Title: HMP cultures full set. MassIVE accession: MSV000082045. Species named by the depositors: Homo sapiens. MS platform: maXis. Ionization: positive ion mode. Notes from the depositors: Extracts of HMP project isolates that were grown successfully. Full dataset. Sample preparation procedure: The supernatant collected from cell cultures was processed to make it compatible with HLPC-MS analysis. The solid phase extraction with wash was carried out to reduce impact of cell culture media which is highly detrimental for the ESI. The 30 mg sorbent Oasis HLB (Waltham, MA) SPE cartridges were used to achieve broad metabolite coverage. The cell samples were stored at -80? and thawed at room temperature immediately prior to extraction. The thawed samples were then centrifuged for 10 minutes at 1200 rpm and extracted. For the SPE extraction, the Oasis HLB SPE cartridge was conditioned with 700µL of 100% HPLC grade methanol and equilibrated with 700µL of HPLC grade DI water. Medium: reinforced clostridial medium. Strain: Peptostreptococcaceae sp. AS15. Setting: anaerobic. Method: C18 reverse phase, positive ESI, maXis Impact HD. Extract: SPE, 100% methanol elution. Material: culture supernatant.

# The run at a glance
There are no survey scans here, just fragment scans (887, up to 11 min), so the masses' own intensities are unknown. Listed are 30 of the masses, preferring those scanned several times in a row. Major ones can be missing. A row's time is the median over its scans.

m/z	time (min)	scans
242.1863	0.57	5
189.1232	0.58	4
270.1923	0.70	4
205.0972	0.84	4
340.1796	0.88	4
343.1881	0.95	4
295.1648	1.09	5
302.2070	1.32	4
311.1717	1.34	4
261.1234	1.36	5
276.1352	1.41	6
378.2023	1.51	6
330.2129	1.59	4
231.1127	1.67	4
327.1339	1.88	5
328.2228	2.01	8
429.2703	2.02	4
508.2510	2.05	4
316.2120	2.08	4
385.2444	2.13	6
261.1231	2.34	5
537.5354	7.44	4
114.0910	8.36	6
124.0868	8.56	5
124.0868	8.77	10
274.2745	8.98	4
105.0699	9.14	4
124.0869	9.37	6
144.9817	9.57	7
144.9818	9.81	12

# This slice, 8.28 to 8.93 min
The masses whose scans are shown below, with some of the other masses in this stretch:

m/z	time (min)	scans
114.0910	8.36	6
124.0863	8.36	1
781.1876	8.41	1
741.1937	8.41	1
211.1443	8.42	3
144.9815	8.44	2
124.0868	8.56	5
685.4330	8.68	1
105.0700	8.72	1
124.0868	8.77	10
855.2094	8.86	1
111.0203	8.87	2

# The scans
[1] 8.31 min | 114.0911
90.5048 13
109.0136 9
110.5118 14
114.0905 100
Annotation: Composition C6H12NO+; not identified further. A better scan would help confirm this.

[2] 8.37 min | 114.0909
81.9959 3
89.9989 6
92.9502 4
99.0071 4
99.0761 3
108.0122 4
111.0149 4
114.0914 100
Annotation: Tentative composition C6H12NO+. A better scan would help confirm this.

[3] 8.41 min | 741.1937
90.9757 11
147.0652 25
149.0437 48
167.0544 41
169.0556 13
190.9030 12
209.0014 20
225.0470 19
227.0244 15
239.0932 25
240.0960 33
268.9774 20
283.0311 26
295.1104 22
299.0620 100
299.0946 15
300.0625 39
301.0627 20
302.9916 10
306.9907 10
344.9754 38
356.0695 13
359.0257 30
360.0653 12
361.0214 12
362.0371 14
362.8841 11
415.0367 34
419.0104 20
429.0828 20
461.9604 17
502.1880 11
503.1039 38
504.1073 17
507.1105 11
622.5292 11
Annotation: Likely siloxane background ion. A better scan would help confirm this. Estimated probability 0.93.

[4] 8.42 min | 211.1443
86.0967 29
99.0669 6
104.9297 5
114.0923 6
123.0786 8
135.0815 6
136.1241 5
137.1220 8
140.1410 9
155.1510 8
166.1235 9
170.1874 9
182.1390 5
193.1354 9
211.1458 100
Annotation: Precursor loses CH3NO to 166.1235. Small ions: 86.0967 C5H12N+.

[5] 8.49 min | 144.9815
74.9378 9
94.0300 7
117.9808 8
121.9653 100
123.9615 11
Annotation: Composition C2H7ClO3P+; not identified further. Some main peaks are unassigned, so the spectrum may be mixed.

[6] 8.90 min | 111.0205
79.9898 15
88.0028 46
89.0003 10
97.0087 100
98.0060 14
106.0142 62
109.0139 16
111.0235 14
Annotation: Tentative composition C2H8O3P+. A better scan would help confirm this. Some main peaks are unassigned, so the spectrum may be mixed.

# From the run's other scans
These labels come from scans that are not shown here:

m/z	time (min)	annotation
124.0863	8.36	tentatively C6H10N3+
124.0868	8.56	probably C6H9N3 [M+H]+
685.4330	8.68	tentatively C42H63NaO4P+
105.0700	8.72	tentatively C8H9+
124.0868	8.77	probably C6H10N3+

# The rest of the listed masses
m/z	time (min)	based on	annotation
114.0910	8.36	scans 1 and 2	probably C6H12NO+
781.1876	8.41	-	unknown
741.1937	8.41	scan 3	probably a siloxane background ion
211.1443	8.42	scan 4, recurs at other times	unknown (perhaps background, or a peak's tail)
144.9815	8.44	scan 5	probably C2H7ClO3P+ (the spectrum may be mixed)
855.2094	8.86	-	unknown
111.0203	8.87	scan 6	tentatively C2H8O3P+ (the spectrum may be mixed)